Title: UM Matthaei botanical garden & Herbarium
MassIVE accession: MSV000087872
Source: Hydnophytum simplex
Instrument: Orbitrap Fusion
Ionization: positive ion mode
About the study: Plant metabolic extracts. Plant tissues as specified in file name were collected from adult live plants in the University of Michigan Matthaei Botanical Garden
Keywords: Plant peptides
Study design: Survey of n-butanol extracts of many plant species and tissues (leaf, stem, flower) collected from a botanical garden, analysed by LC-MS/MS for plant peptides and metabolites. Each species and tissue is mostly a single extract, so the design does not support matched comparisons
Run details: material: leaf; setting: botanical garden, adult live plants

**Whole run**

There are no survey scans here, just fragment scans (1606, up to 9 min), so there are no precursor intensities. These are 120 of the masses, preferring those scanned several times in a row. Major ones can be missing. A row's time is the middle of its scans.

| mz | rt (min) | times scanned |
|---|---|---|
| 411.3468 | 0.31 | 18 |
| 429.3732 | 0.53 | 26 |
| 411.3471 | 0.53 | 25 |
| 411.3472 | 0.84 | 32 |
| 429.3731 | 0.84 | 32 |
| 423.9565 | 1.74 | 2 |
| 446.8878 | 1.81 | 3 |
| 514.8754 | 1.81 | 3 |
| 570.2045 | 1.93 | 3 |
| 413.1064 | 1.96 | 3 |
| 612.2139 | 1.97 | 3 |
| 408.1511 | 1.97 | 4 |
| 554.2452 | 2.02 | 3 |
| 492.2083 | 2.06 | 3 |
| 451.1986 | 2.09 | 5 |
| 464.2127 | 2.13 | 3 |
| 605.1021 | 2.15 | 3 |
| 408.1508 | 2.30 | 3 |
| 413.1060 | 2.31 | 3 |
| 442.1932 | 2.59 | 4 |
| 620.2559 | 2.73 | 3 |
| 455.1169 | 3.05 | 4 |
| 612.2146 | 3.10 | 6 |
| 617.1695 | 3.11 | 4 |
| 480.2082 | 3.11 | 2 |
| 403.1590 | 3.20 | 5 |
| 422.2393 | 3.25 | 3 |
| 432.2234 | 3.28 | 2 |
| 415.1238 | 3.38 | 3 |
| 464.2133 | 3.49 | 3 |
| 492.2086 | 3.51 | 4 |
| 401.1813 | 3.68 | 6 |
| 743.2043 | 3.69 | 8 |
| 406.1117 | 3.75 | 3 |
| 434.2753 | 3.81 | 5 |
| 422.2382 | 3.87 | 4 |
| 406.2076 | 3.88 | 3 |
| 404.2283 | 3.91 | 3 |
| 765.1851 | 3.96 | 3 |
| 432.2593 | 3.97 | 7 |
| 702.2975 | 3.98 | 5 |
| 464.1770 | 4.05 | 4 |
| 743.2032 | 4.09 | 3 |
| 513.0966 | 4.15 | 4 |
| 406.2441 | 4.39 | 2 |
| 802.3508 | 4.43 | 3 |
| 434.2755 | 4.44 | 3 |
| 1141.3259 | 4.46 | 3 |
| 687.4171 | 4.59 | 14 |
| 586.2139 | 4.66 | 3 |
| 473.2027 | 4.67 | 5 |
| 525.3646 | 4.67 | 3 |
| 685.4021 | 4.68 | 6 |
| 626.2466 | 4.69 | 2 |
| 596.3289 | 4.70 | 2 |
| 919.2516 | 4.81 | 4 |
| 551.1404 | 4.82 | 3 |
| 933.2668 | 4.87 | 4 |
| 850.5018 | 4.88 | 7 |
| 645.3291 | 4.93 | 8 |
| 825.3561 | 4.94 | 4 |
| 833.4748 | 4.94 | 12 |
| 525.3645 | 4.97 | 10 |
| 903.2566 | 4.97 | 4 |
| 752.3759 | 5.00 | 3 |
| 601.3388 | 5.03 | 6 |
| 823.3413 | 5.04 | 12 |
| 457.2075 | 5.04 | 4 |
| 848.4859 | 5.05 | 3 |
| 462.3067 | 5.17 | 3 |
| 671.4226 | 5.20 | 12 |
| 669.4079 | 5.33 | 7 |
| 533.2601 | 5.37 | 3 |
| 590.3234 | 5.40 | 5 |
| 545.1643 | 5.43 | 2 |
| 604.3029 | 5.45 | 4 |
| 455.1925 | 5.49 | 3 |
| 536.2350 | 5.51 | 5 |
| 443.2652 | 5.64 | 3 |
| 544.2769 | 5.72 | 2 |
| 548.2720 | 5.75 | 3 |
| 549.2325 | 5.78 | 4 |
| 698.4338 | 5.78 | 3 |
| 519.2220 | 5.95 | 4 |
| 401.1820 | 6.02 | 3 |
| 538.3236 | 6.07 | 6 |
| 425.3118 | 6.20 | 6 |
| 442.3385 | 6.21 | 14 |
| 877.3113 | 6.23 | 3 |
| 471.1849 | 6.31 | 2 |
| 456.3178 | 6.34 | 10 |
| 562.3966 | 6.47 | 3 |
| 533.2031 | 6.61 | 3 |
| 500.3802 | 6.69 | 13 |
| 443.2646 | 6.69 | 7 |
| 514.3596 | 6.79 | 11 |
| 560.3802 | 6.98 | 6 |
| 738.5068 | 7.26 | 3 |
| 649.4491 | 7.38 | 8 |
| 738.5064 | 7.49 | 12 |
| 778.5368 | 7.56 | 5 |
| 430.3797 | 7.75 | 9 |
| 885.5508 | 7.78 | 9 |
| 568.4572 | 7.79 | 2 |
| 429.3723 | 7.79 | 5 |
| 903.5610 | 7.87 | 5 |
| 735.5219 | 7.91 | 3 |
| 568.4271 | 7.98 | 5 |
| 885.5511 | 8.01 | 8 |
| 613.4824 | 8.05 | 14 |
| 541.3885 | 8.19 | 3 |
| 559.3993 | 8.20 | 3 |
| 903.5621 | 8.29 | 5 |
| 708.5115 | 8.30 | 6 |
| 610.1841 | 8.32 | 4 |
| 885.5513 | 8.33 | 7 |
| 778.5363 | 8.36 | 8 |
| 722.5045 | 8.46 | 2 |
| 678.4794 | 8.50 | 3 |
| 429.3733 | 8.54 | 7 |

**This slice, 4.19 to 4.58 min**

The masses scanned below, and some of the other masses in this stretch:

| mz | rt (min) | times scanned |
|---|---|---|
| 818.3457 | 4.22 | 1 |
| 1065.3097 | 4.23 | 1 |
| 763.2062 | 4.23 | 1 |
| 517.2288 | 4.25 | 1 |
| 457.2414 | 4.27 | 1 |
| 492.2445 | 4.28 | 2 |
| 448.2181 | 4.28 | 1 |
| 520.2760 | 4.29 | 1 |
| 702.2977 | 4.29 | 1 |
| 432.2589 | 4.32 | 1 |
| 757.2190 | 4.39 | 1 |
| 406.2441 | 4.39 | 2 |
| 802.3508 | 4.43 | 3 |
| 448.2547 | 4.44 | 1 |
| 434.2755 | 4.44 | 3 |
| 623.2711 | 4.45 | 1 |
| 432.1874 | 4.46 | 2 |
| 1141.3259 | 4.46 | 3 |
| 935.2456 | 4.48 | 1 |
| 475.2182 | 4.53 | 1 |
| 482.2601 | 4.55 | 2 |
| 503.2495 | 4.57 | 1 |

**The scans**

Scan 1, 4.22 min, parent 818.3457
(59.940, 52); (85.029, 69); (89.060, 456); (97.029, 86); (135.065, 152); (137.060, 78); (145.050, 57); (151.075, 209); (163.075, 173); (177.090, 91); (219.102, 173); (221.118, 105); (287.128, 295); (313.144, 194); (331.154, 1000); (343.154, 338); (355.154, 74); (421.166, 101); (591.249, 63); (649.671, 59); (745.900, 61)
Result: Ion C37H56NO19+, likely [M+NH4]+ of C37H52O19; structure open. Likely class: 2-arylbenzofuran flavonoids.
Annotated peaks: m/z 591.249 C23H43O17+; m/z 421.166 C25H25O6+; m/z 355.154 C21H23O5+; m/z 343.154 C20H23O5+; m/z 331.154 C19H23O5+; m/z 313.144 C19H21O4+; m/z 287.128 C17H19O4+; m/z 221.118 C13H17O3+; m/z 219.102 C13H15O3+; m/z 163.075 C10H11O2+; m/z 151.075 C9H11O2+; m/z 145.050 C6H9O4+; m/z 137.060 C8H9O2+; m/z 135.065 C5H11O4+; m/z 97.029 C5H5O2+; m/z 89.060 C4H9O2+; m/z 85.029 C4H5O2+

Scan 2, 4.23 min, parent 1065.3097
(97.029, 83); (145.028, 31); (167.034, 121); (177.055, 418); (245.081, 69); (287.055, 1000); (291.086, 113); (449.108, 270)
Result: Ion C48H57O27+, likely [M+H]+ of C48H56O27; structure open. Likely class: Flavonoids.
Structure candidates for C48H56O27 [M+H]+, most likely first: COc1cc(C=CC(=O)OCC2(O)COC(OC3C(Oc4c(-c5ccc(O)cc5)oc5cc(OC6OC(CO)C(O)C(O)C6O)cc(O)c5c4=O)OC(COC4OC(C)C(O)C(O)C4O)C(O)C3O)C2O)ccc1O (in silico): 6%; CC1OC(OCC2OC(Oc3c(-c4ccc(O)cc4)oc4cc(OC5OC(CO)C(O)C(OC(=O)C=Cc6ccc(O)cc6)C5O)cc(O)c4c3=O)C(OC3OC(CO)C(O)C(O)C3O)C(O)C2O)C(O)C(O)C1O: 4%; not listed: 90%
Annotated peaks: m/z 449.108 C21H21O11+; m/z 291.086 C15H15O6+; m/z 287.055 C15H11O6+; m/z 245.081 C14H13O4+; m/z 177.055 C10H9O3+; m/z 167.034 C8H7O4+; m/z 97.029 C5H5O2+

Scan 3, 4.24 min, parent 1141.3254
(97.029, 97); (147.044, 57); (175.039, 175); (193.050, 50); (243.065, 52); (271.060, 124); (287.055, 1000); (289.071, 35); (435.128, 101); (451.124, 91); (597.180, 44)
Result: Ion C50H61O30+, likely [M+H]+ of C50H60O30; structure open. Likely class: Flavonoids.
Structure candidates for C50H60O30 [M+H]+, most likely first: COc1cc(C=CC(=O)OC2C(OC3C(Oc4c(-c5ccc(O)cc5)oc5cc(OC6OC(CO)C(OC7OC(CO)C(O)C(O)C7O)C(O)C6O)cc(O)c5c4=O)OC(CO)C(O)C3O)OC(CO)C(O)C2O)cc(OC)c1O: 18%; COc1cc(C=CC(=O)OCC2OC(OC3C(OC4C(Oc5c(-c6ccc(O)cc6)oc6cc(OC7OC(CO)C(O)C(O)C7O)cc(O)c6c5=O)OC(CO)C(O)C4O)OC(CO)C(O)C3O)C(O)C(O)C2O)cc(OC)c1O: 14%; COc1cc(C=CC(=O)OC2C(OC3C(Oc4c(-c5ccc(O)cc5)oc5cc(OC6OC(CO)C(O)C(O)C6O)cc(O)c5c4=O)OC(COC4OC(CO)C(O)C(O)C4O)C(O)C3O)OC(CO)C(O)C2O)cc(OC)c1O (in silico): 11%; not listed: 57%
Annotated peaks: m/z 451.124 C21H23O11+; m/z 435.128 C21H23O10+; m/z 287.055 C15H11O6+; m/z 271.060 C15H11O5+; m/z 243.065 C14H11O4+; m/z 193.050 C10H9O4+; m/z 175.039 C10H7O3+; m/z 147.044 C9H7O2+; m/z 97.029 C5H5O2+

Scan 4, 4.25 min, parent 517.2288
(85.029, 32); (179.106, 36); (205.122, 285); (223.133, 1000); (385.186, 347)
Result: Ion C24H37O12+, likely [M+H]+ of C24H36O12; structure open.
Annotated peaks: m/z 385.186 C19H29O8+; m/z 223.133 C13H19O3+; m/z 205.122 C13H17O2+

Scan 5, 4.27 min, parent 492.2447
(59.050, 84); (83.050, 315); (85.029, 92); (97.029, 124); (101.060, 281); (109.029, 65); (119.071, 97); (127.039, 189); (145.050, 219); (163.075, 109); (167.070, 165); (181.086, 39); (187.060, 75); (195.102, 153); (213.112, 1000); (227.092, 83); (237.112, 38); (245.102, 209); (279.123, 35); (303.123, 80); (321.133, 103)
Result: Best ion formula, uncertain: C22H38NO11+.
Annotated peaks: m/z 245.102 C11H17O6+; m/z 227.092 C11H15O5+; m/z 213.112 C11H17O4+; m/z 195.102 C11H15O3+; m/z 187.060 C8H11O5+; m/z 167.070 C9H11O3+; m/z 163.075 C10H11O2+; m/z 145.050 C6H9O4+; m/z 127.039 C6H7O3+; m/z 119.071 C5H11O3+; m/z 109.029 C6H5O2+; m/z 101.060 C5H9O2+; m/z 97.029 C5H5O2+; m/z 85.029 C4H5O2+; m/z 83.050 C5H7O+; m/z 59.050 C3H7O+

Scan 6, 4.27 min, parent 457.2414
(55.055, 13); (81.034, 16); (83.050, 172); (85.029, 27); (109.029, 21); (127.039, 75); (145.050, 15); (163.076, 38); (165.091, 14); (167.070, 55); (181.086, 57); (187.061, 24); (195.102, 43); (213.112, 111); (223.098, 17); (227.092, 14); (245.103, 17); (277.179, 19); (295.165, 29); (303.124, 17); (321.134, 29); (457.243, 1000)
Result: Ion C21H38NaO9+, likely [M+Na]+ of C21H38O9; structure open. A better scan would help confirm this.
Annotated peaks: m/z 457.243 precursor; m/z 245.103 C11H17O6+; m/z 227.092 C11H15O5+; m/z 213.112 C11H17O4+; m/z 195.102 C11H15O3+; m/z 187.061 C8H11O5+; m/z 181.086 C10H13O3+; m/z 167.070 C9H11O3+; m/z 165.091 C10H13O2+; m/z 163.076 C10H11O2+; m/z 145.050 C6H9O4+; m/z 127.039 C6H7O3+; m/z 109.029 C6H5O2+; m/z 85.029 C4H5O2+; m/z 83.050 C5H7O+; m/z 81.034 C5H5O+; m/z 55.055 C4H7+

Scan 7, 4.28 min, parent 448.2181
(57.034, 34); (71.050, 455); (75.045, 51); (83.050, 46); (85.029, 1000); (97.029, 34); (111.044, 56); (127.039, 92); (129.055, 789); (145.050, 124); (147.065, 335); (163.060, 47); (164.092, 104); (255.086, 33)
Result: Tentatively CC1OC(OC2C(O)C(CO)OC(OCCc3ccccc3)C2O)C(O)C(O)C1O or a related isomer (C20H30O10, [M+NH4]+).
Annotated peaks: m/z 164.092 C6H14NO4+; m/z 163.060 C6H11O5+; m/z 147.065 C6H11O4+; m/z 145.050 C6H9O4+; m/z 129.055 C6H9O3+; m/z 127.039 C6H7O3+; m/z 111.044 C6H7O2+; m/z 85.029 C4H5O2+; m/z 83.050 C5H7O+; m/z 75.045 C3H7O2+; m/z 71.050 C4H7O+

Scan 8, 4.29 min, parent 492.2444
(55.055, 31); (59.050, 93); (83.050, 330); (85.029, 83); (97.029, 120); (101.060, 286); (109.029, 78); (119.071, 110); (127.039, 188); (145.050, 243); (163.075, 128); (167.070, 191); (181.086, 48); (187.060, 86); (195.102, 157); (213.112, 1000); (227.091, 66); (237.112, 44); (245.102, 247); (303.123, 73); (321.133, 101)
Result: Best ion formula, uncertain: C22H38NO11+.
Annotated peaks: m/z 245.102 C11H17O6+; m/z 237.112 C13H17O4+; m/z 227.091 C11H15O5+; m/z 213.112 C11H17O4+; m/z 195.102 C11H15O3+; m/z 187.060 C8H11O5+; m/z 181.086 C10H13O3+; m/z 167.070 C9H11O3+; m/z 163.075 C10H11O2+; m/z 145.050 C6H9O4+; m/z 127.039 C6H7O3+; m/z 119.071 C5H11O3+; m/z 109.029 C6H5O2+; m/z 101.060 C5H9O2+; m/z 97.029 C5H5O2+; m/z 85.029 C4H5O2+; m/z 83.050 C5H7O+; m/z 59.050 C3H7O+

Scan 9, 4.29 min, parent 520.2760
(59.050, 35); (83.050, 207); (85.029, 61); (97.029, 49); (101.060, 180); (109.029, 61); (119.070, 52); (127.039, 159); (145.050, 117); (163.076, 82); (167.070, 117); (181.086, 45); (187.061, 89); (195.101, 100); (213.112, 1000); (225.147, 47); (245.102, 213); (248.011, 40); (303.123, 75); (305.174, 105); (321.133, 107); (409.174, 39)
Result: Ion C24H42NO11+, likely [M+NH4]+ of C24H38O11; structure open. A better scan would help confirm this.
Annotated peaks: m/z 245.102 C11H17O6+; m/z 213.112 C11H17O4+; m/z 195.101 C11H15O3+; m/z 187.061 C8H11O5+; m/z 181.086 C10H13O3+; m/z 167.070 C9H11O3+; m/z 163.076 C10H11O2+; m/z 145.050 C6H9O4+; m/z 127.039 C6H7O3+; m/z 119.070 C5H11O3+; m/z 109.029 C6H5O2+; m/z 101.060 C5H9O2+; m/z 97.029 C5H5O2+; m/z 85.029 C4H5O2+; m/z 83.050 C5H7O+

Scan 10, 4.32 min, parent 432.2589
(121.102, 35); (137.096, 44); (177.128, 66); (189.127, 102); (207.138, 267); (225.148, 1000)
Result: Best ion formula, uncertain: C21H38NO8+.
Annotated peaks: m/z 225.148 C13H21O3+; m/z 207.138 C13H19O2+; m/z 189.127 C13H17O+; m/z 177.128 C12H17O+; m/z 137.096 C9H13O+

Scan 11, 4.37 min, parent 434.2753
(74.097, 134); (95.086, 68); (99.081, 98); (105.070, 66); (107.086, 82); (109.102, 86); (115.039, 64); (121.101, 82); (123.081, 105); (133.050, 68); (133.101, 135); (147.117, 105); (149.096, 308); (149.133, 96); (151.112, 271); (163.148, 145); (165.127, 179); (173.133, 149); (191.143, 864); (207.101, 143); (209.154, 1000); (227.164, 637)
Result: Ion formula C21H40NO8+; adduct and structure open.
Annotated peaks: m/z 227.164 C13H23O3+; m/z 209.154 C13H21O2+; m/z 207.101 C12H15O3+; m/z 191.143 C13H19O+; m/z 173.133 C13H17+; m/z 165.127 C11H17O+; m/z 163.148 C12H19+; m/z 151.112 C10H15O+; m/z 149.133 C11H17+; m/z 149.096 C10H13O+; m/z 147.117 C11H15+; m/z 133.101 C10H13+; m/z 133.050 C5H9O4+; m/z 123.081 C8H11O+; m/z 121.101 C9H13+; m/z 115.039 C5H7O3+; m/z 109.102 C8H13+; m/z 107.086 C8H11+; m/z 105.070 C8H9+; m/z 99.081 C6H11O+; m/z 95.086 C7H11+

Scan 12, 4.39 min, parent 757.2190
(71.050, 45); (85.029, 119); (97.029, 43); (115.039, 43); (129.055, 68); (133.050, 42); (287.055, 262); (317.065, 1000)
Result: Ion formula C33H41O20+; adduct and structure open. Likely class: Flavonoids.
Annotated peaks: m/z 317.065 C16H13O7+; m/z 287.055 C15H11O6+; m/z 133.050 C5H9O4+; m/z 129.055 C6H9O3+; m/z 115.039 C5H7O3+; m/z 97.029 C5H5O2+; m/z 85.029 C4H5O2+; m/z 71.050 C4H7O+

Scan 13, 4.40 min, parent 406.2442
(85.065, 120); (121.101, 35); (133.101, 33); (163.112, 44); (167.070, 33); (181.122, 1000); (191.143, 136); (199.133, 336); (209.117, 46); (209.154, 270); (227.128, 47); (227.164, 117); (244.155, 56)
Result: Ion C19H36NO8+, likely [M+NH4]+ of C19H32O8; structure open.
Annotated peaks: m/z 244.155 C12H22NO4+; m/z 227.164 C13H23O3+; m/z 227.128 C12H19O4+; m/z 209.154 C13H21O2+; m/z 209.117 C12H17O3+; m/z 199.133 C11H19O3+; m/z 191.143 C13H19O+; m/z 181.122 C11H17O2+; m/z 163.112 C11H15O+; m/z 85.065 C5H9O+

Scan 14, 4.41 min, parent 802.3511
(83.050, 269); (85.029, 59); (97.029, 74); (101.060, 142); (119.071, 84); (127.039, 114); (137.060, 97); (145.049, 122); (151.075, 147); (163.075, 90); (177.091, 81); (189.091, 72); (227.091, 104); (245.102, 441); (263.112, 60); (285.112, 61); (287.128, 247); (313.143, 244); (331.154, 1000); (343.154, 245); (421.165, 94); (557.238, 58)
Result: Ion C37H56NO18+, likely [M+NH4]+ of C37H52O18; structure open.
Annotated peaks: m/z 421.165 C25H25O6+; m/z 343.154 C20H23O5+; m/z 331.154 C19H23O5+; m/z 313.143 C19H21O4+; m/z 287.128 C17H19O4+; m/z 285.112 C17H17O4+; m/z 263.112 C11H19O7+; m/z 245.102 C11H17O6+; m/z 227.091 C11H15O5+; m/z 189.091 C12H13O2+; m/z 177.091 C11H13O2+; m/z 163.075 C10H11O2+; m/z 151.075 C9H11O2+; m/z 145.049 C6H9O4+; m/z 137.060 C8H9O2+; m/z 127.039 C6H7O3+; m/z 119.071 C5H11O3+; m/z 101.060 C5H9O2+; m/z 97.029 C5H5O2+; m/z 85.029 C4H5O2+; m/z 83.050 C5H7O+

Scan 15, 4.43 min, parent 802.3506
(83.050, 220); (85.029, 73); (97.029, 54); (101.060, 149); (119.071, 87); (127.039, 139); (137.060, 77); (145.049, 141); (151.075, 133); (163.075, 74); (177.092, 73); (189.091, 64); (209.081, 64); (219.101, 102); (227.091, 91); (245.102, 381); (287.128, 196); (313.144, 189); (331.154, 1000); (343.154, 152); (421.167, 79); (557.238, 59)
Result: Ion C37H56NO18+, likely [M+NH4]+ of C37H52O18; structure open.
Annotated peaks: m/z 421.167 C25H25O6+; m/z 343.154 C20H23O5+; m/z 331.154 C19H23O5+; m/z 313.144 C19H21O4+; m/z 287.128 C17H19O4+; m/z 245.102 C11H17O6+; m/z 227.091 C11H15O5+; m/z 219.101 C13H15O3+; m/z 209.081 C11H13O4+; m/z 189.091 C12H13O2+; m/z 177.092 C11H13O2+; m/z 163.075 C10H11O2+; m/z 151.075 C9H11O2+; m/z 145.049 C6H9O4+; m/z 137.060 C8H9O2+; m/z 127.039 C6H7O3+; m/z 119.071 C5H11O3+; m/z 101.060 C5H9O2+; m/z 97.029 C5H5O2+; m/z 85.029 C4H5O2+; m/z 83.050 C5H7O+

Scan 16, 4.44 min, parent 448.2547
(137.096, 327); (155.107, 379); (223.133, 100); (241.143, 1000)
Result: Best ion formula, uncertain: C21H38NO9+.
Annotated peaks: m/z 241.143 C13H21O4+; m/z 223.133 C13H19O3+; m/z 155.107 C9H15O2+; m/z 137.096 C9H13O+

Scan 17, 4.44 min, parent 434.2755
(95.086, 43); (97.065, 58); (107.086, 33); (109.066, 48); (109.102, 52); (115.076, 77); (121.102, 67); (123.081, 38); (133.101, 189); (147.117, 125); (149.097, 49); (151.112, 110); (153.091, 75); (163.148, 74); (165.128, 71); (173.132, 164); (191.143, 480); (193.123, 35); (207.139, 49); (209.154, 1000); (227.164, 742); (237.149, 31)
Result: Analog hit: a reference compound | CC(=O)CCC1=C(C)C(OC2OC(CO)C(O)C(O)C2O)C(O)CC1(C)C | [M+NH4]+ | delta +28.0313 | +C2H4. 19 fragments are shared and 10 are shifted. That gives C21H36O8 ([M+NH4]+). The scaffold is a hypothesis.
Annotated peaks: m/z 227.164 C13H23O3+; m/z 209.154 C13H21O2+; m/z 191.143 C13H19O+; m/z 173.132 C13H17+; m/z 163.148 C12H19+; m/z 151.112 C10H15O+; m/z 149.097 C10H13O+; m/z 147.117 C11H15+; m/z 133.101 C10H13+; m/z 123.081 C8H11O+; m/z 121.102 C9H13+; m/z 109.102 C8H13+; m/z 109.066 C7H9O+; m/z 107.086 C8H11+; m/z 97.065 C6H9O+; m/z 95.086 C7H11+

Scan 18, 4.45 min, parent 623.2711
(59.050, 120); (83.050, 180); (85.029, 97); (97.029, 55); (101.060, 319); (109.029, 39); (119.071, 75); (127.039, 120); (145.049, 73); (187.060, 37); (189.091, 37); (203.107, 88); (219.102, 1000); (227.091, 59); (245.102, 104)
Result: Best ion formula, uncertain: C29H44NaO13+. A better scan would help confirm this.
Annotated peaks: m/z 245.102 C11H17O6+; m/z 227.091 C11H15O5+; m/z 219.102 C13H15O3+; m/z 203.107 C13H15O2+; m/z 145.049 C6H9O4+; m/z 127.039 C6H7O3+; m/z 119.071 C5H11O3+; m/z 101.060 C5H9O2+; m/z 97.029 C5H5O2+; m/z 85.029 C4H5O2+; m/z 83.050 C5H7O+; m/z 59.050 C3H7O+

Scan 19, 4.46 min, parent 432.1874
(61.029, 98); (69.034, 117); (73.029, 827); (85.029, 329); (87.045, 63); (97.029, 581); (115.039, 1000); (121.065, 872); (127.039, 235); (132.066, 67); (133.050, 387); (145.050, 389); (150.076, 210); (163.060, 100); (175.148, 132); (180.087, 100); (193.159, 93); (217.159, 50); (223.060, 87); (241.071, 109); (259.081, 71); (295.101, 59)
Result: Ion formula C19H30NO10+; adduct and structure open.
Annotated peaks: m/z 295.101 C11H19O9+; m/z 259.081 C11H15O7+; m/z 241.071 C11H13O6+; m/z 223.060 C11H11O5+; m/z 217.159 C15H21O+; m/z 193.159 C13H21O+; m/z 180.087 C6H14NO5+; m/z 175.148 C13H19+; m/z 163.060 C6H11O5+; m/z 150.076 C5H12NO4+; m/z 145.050 C6H9O4+; m/z 133.050 C5H9O4+; m/z 127.039 C6H7O3+; m/z 121.065 C8H9O+; m/z 115.039 C5H7O3+; m/z 97.029 C5H5O2+; m/z 87.045 C4H7O2+; m/z 85.029 C4H5O2+; m/z 73.029 C3H5O2+; m/z 69.034 C4H5O+; m/z 61.029 C2H5O2+

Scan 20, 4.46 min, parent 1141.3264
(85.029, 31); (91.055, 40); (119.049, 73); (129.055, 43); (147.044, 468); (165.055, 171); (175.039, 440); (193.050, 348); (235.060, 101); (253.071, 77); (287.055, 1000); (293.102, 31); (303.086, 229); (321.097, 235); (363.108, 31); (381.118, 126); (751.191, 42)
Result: Best ion formula, uncertain: C50H61O30+.
Annotated peaks: m/z 381.118 C18H21O9+; m/z 321.097 C16H17O7+; m/z 303.086 C16H15O6+; m/z 287.055 C15H11O6+; m/z 253.071 C12H13O6+; m/z 235.060 C12H11O5+; m/z 193.050 C10H9O4+; m/z 175.039 C10H7O3+; m/z 165.055 C9H9O3+; m/z 147.044 C9H7O2+; m/z 129.055 C6H9O3+; m/z 119.049 C8H7O+

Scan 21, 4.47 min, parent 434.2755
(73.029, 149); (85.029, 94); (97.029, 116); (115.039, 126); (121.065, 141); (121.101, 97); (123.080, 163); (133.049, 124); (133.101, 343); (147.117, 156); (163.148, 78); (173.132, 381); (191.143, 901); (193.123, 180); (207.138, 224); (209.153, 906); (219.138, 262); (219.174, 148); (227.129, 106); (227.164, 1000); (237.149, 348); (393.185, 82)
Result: Ion C21H40NO8+, likely [M+NH4]+ of C21H36O8; structure open.
Annotated peaks: m/z 237.149 C14H21O3+; m/z 227.164 C13H23O3+; m/z 227.129 C12H19O4+; m/z 219.174 C15H23O+; m/z 219.138 C14H19O2+; m/z 209.153 C13H21O2+; m/z 207.138 C13H19O2+; m/z 193.123 C12H17O2+; m/z 191.143 C13H19O+; m/z 173.132 C13H17+; m/z 163.148 C12H19+; m/z 147.117 C11H15+; m/z 133.101 C10H13+; m/z 133.049 C5H9O4+; m/z 123.080 C8H11O+; m/z 121.101 C9H13+; m/z 121.065 C8H9O+; m/z 115.039 C5H7O3+; m/z 97.029 C5H5O2+; m/z 85.029 C4H5O2+; m/z 73.029 C3H5O2+

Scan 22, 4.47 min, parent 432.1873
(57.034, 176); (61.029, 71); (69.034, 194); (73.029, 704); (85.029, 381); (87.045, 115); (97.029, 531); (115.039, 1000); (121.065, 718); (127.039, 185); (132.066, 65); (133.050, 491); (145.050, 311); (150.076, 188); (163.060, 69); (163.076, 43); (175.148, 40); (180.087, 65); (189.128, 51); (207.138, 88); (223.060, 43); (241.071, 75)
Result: Tentatively Ptelatoside A, C=Cc1ccc(OC2OC(COC3OCC(O)C(O)C3O)C(O)C(O)C2O)cc1 or a related isomer (C19H26O10, [M+NH4]+).
Structure candidates for C19H26O10 [M+NH4]+, most likely first: Ptelatoside A, C=Cc1ccc(OC2OC(COC3OCC(O)C(O)C3O)C(O)C(O)C2O)cc1: 33%; not listed: 67%
Annotated peaks: m/z 241.071 C11H13O6+; m/z 223.060 C11H11O5+; m/z 207.138 C13H19O2+; m/z 189.128 C13H17O+; m/z 180.087 C6H14NO5+; m/z 163.076 C10H11O2+; m/z 163.060 C6H11O5+; m/z 150.076 C5H12NO4+; m/z 145.050 C6H9O4+; m/z 133.050 C5H9O4+; m/z 127.039 C6H7O3+; m/z 121.065 C8H9O+; m/z 115.039 C5H7O3+; m/z 97.029 C5H5O2+; m/z 87.045 C4H7O2+; m/z 85.029 C4H5O2+; m/z 73.029 C3H5O2+; m/z 69.034 C4H5O+; m/z 61.029 C2H5O2+; m/z 57.034 C3H5O+

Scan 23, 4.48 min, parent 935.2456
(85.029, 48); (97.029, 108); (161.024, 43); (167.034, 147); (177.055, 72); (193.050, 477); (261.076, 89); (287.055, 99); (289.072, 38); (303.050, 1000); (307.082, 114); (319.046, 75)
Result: Ion formula C42H47O24+; adduct and structure open.
Annotated peaks: m/z 319.046 C15H11O8+; m/z 307.082 C15H15O7+; m/z 303.050 C15H11O7+; m/z 287.055 C15H11O6+; m/z 261.076 C14H13O5+; m/z 193.050 C10H9O4+; m/z 177.055 C10H9O3+; m/z 167.034 C8H7O4+; m/z 161.024 C9H5O3+; m/z 97.029 C5H5O2+; m/z 85.029 C4H5O2+

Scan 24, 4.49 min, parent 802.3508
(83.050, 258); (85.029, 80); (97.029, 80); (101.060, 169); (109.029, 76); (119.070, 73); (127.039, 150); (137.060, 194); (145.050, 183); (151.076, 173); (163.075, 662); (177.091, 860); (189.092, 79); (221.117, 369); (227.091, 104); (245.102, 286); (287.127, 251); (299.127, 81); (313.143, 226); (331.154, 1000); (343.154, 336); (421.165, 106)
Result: Ion C37H56NO18+, likely [M+NH4]+ of C37H52O18; structure open.
Annotated peaks: m/z 421.165 C25H25O6+; m/z 343.154 C20H23O5+; m/z 331.154 C19H23O5+; m/z 313.143 C19H21O4+; m/z 299.127 C18H19O4+; m/z 287.127 C17H19O4+; m/z 245.102 C11H17O6+; m/z 227.091 C11H15O5+; m/z 221.117 C13H17O3+; m/z 189.092 C12H13O2+; m/z 177.091 C11H13O2+; m/z 163.075 C10H11O2+; m/z 151.076 C9H11O2+; m/z 145.050 C6H9O4+; m/z 137.060 C8H9O2+; m/z 127.039 C6H7O3+; m/z 119.070 C5H11O3+; m/z 109.029 C6H5O2+; m/z 101.060 C5H9O2+; m/z 97.029 C5H5O2+; m/z 85.029 C4H5O2+; m/z 83.050 C5H7O+

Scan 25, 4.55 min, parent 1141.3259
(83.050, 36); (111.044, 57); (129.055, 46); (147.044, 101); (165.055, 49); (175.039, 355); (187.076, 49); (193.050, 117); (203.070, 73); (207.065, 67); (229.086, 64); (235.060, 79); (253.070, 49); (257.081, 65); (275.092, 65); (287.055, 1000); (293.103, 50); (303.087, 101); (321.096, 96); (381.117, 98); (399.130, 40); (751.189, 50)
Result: Best ion formula, uncertain: C50H61O30+.
Annotated peaks: m/z 751.189 C37H35O17+; m/z 399.130 C18H23O10+; m/z 381.117 C18H21O9+; m/z 321.096 C16H17O7+; m/z 303.087 C16H15O6+; m/z 293.103 C15H17O6+; m/z 287.055 C15H11O6+; m/z 275.092 C15H15O5+; m/z 257.081 C15H13O4+; m/z 253.070 C12H13O6+; m/z 235.060 C12H11O5+; m/z 229.086 C14H13O3+; m/z 207.065 C11H11O4+; m/z 203.070 C12H11O3+; m/z 193.050 C10H9O4+; m/z 187.076 C12H11O2+; m/z 175.039 C10H7O3+; m/z 165.055 C9H9O3+; m/z 147.044 C9H7O2+; m/z 129.055 C6H9O3+; m/z 111.044 C6H7O2+

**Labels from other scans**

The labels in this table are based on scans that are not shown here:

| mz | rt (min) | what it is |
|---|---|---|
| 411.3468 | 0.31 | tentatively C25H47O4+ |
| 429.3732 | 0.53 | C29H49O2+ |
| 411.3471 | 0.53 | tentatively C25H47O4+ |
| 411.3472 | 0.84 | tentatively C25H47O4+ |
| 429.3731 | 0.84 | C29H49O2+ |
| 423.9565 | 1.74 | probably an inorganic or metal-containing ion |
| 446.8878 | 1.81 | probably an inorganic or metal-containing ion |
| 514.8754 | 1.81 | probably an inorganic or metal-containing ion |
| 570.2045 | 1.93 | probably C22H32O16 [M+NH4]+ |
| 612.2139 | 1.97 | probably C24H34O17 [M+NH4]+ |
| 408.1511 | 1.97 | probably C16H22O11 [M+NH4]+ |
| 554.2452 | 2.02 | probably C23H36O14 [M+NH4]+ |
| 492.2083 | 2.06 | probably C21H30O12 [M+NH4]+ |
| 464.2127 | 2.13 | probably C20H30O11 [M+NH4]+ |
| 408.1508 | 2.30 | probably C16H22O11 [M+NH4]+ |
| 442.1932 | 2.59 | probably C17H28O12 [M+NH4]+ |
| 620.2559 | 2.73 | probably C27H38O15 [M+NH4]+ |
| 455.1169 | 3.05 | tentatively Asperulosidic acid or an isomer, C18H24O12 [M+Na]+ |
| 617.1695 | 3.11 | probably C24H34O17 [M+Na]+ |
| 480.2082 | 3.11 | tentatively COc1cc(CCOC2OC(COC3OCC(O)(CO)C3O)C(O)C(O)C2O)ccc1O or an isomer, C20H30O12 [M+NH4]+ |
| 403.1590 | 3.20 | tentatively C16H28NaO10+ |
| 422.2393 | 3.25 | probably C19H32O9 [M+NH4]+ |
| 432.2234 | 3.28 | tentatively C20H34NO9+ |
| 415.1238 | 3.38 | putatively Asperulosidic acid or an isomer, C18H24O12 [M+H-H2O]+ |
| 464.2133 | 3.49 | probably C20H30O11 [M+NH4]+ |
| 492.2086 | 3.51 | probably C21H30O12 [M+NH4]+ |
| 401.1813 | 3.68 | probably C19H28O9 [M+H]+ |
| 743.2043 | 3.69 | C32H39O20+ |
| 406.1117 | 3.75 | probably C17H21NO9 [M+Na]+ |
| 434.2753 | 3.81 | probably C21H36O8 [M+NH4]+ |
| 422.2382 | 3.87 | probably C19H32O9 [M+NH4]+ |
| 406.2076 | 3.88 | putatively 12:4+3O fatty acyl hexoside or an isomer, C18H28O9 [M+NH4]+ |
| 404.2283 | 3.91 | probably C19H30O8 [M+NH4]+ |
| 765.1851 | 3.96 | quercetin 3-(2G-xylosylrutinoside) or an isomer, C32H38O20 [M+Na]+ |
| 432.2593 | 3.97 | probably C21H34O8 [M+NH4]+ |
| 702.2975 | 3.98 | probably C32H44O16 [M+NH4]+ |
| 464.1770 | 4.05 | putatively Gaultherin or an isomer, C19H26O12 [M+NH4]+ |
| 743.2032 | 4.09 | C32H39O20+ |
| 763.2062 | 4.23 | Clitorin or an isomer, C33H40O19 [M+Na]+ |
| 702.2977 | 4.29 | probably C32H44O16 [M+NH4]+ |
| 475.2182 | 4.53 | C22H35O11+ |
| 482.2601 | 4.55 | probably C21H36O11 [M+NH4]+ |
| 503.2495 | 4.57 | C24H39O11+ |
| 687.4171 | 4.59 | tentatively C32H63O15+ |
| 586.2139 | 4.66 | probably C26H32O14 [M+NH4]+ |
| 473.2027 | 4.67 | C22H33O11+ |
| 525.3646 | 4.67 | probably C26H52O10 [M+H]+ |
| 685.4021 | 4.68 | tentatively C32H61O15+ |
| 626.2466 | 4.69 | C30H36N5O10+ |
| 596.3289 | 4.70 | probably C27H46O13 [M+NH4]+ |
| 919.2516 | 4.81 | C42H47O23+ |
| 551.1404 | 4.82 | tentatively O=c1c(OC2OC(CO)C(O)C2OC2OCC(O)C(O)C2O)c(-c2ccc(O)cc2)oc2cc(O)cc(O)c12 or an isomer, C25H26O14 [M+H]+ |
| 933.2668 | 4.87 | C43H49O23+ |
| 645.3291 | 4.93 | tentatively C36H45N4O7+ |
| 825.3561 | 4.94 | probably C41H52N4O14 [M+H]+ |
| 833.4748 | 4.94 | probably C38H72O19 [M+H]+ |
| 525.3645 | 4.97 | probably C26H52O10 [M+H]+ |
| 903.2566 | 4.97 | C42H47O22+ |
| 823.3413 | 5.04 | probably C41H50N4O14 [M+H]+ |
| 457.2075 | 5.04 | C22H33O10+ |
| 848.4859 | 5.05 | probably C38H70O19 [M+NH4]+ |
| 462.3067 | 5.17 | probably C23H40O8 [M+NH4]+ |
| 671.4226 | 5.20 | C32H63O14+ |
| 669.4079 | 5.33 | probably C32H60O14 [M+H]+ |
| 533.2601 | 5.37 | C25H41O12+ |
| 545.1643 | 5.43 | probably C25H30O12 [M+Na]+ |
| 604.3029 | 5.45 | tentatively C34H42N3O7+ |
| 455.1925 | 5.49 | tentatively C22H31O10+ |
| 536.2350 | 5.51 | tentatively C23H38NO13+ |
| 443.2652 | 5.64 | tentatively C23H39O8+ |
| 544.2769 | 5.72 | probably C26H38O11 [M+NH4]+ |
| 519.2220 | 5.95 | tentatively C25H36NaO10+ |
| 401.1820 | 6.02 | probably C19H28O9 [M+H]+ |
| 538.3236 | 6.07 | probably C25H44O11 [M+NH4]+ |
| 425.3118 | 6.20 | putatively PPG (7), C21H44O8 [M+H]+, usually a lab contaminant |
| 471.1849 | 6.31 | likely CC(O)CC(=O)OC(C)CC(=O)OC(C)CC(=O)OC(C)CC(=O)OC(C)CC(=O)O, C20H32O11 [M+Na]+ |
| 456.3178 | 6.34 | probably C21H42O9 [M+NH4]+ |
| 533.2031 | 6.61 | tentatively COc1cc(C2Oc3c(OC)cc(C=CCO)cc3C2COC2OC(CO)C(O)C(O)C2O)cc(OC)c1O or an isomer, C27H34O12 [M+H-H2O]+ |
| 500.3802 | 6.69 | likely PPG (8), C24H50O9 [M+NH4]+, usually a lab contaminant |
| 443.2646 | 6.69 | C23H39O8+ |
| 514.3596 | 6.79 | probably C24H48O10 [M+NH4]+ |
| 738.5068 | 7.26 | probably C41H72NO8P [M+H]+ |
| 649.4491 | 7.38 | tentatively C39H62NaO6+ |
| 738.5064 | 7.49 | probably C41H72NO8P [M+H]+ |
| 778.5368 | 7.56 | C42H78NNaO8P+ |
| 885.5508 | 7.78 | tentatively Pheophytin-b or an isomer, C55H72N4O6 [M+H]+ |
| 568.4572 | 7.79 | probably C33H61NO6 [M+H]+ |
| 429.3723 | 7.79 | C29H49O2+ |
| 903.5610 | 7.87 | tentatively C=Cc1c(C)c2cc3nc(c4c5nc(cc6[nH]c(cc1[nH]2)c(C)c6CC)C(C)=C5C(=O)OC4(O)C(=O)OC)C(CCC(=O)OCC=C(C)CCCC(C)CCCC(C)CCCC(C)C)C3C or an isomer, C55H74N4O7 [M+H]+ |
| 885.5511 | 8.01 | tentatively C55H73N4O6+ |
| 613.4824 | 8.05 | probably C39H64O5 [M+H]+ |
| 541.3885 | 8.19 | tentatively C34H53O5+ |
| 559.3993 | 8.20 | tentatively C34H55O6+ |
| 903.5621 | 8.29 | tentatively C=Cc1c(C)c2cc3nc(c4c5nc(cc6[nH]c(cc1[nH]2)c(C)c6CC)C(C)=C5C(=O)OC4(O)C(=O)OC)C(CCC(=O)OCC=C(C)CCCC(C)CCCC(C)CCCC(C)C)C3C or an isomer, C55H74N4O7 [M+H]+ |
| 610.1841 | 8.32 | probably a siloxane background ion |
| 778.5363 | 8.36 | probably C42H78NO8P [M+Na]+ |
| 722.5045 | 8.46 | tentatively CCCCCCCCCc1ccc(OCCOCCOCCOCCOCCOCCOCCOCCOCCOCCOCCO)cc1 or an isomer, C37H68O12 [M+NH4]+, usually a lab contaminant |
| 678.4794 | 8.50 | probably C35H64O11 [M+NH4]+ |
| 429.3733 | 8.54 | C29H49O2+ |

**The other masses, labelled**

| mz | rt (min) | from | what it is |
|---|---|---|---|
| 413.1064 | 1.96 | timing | probably [M+Na]+ of the molecule that gives 408.1511 (C16H22O11) |
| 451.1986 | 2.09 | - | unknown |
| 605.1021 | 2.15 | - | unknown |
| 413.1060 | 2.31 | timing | probably [M+Na]+ of the molecule that gives 408.1508 (C16H22O11) |
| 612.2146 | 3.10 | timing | probably [M+NH4]+ of the molecule that gives 617.1695 (C24H34O17) |
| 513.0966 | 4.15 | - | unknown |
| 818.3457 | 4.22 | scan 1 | probably C37H52O19 [M+NH4]+ |
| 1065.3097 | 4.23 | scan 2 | probably C48H56O27 [M+H]+ |
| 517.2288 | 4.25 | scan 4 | probably C24H36O12 [M+H]+ |
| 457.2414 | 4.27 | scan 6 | probably C21H38O9 [M+Na]+ |
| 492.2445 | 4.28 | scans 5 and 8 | tentatively C22H38NO11+ |
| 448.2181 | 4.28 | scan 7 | tentatively CC1OC(OC2C(O)C(CO)OC(OCCc3ccccc3)C2O)C(O)C(O)C1O or an isomer, C20H30O10 [M+NH4]+ |
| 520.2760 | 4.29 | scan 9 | probably C24H38O11 [M+NH4]+ |
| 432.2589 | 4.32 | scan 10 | tentatively C21H38NO8+ |
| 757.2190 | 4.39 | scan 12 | C33H41O20+ |
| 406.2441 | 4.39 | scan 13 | probably C19H32O8 [M+NH4]+ |
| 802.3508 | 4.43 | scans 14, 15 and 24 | probably C37H52O18 [M+NH4]+ |
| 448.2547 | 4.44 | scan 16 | tentatively C21H38NO9+ |
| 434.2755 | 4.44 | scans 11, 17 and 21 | probably C21H36O8 [M+NH4]+ |
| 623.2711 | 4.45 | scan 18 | tentatively C29H44NaO13+ |
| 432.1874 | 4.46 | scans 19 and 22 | tentatively Ptelatoside A or an isomer, C19H26O10 [M+NH4]+ |
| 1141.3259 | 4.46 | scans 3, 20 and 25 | probably C50H60O30 [M+H]+ |
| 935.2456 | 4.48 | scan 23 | C42H47O24+ |
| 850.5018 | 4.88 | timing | probably [M+NH4]+ of the molecule that gives 833.4748 (C38H72O19) |
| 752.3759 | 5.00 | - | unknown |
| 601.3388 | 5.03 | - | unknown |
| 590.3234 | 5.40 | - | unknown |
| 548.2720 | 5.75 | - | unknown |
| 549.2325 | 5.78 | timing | probably [M+Na]+ of the molecule that gives 544.2769 (C26H38O11) |
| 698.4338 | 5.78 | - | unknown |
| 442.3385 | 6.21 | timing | probably [M+NH4]+ of the molecule that gives 425.3118 (putatively PPG (7)), usually a lab contaminant |
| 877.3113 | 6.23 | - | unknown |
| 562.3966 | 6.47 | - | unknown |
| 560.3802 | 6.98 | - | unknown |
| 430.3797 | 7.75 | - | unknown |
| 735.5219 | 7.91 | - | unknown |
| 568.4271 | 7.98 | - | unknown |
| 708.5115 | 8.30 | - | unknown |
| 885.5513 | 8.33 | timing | probably [M+H-H2O]+ of the molecule that gives 903.5621 (C55H74N4O7) |

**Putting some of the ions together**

- At 1.97 min, 2 masses probably come from one molecule, C16H22O11: 408.1511 [M+NH4]+ and 413.1064 [M+Na]+.
- At 2.30 min, 2 masses probably come from one molecule, C16H22O11: 408.1508 [M+NH4]+ and 413.1060 [M+Na]+.
- At 3.11 min, 2 masses probably come from one molecule, C24H34O17: 617.1695 [M+Na]+ and 612.2146 [M+NH4]+.
- At 4.94 min, 2 masses probably come from one molecule, C38H72O19: 833.4748 [M+H]+ and 850.5018 [M+NH4]+.
- At 5.72 min, 2 masses probably come from one molecule, C26H38O11: 544.2769 [M+NH4]+ and 549.2325 [M+Na]+.
- At 6.20 min, 2 masses probably come from one molecule, putatively PPG (7) (C21H44O8), usually a lab contaminant: 425.3118 [M+H]+ and 442.3385 [M+NH4]+.
- At 8.29 min, 2 masses probably come from one molecule, tentatively C=Cc1c(C)c2cc3nc(c4c5nc(cc6[nH]c(cc1[nH]2)c(C)c6CC)C(C)=C5C(=O)OC4(O)C(=O)OC)C(CCC(=O)OCC=C(C)CCCC(C)CCCC(C)CCCC(C)C)C3C or an isomer (C55H74N4O7): 903.5621 [M+H]+ and 885.5513 [M+H-H2O]+.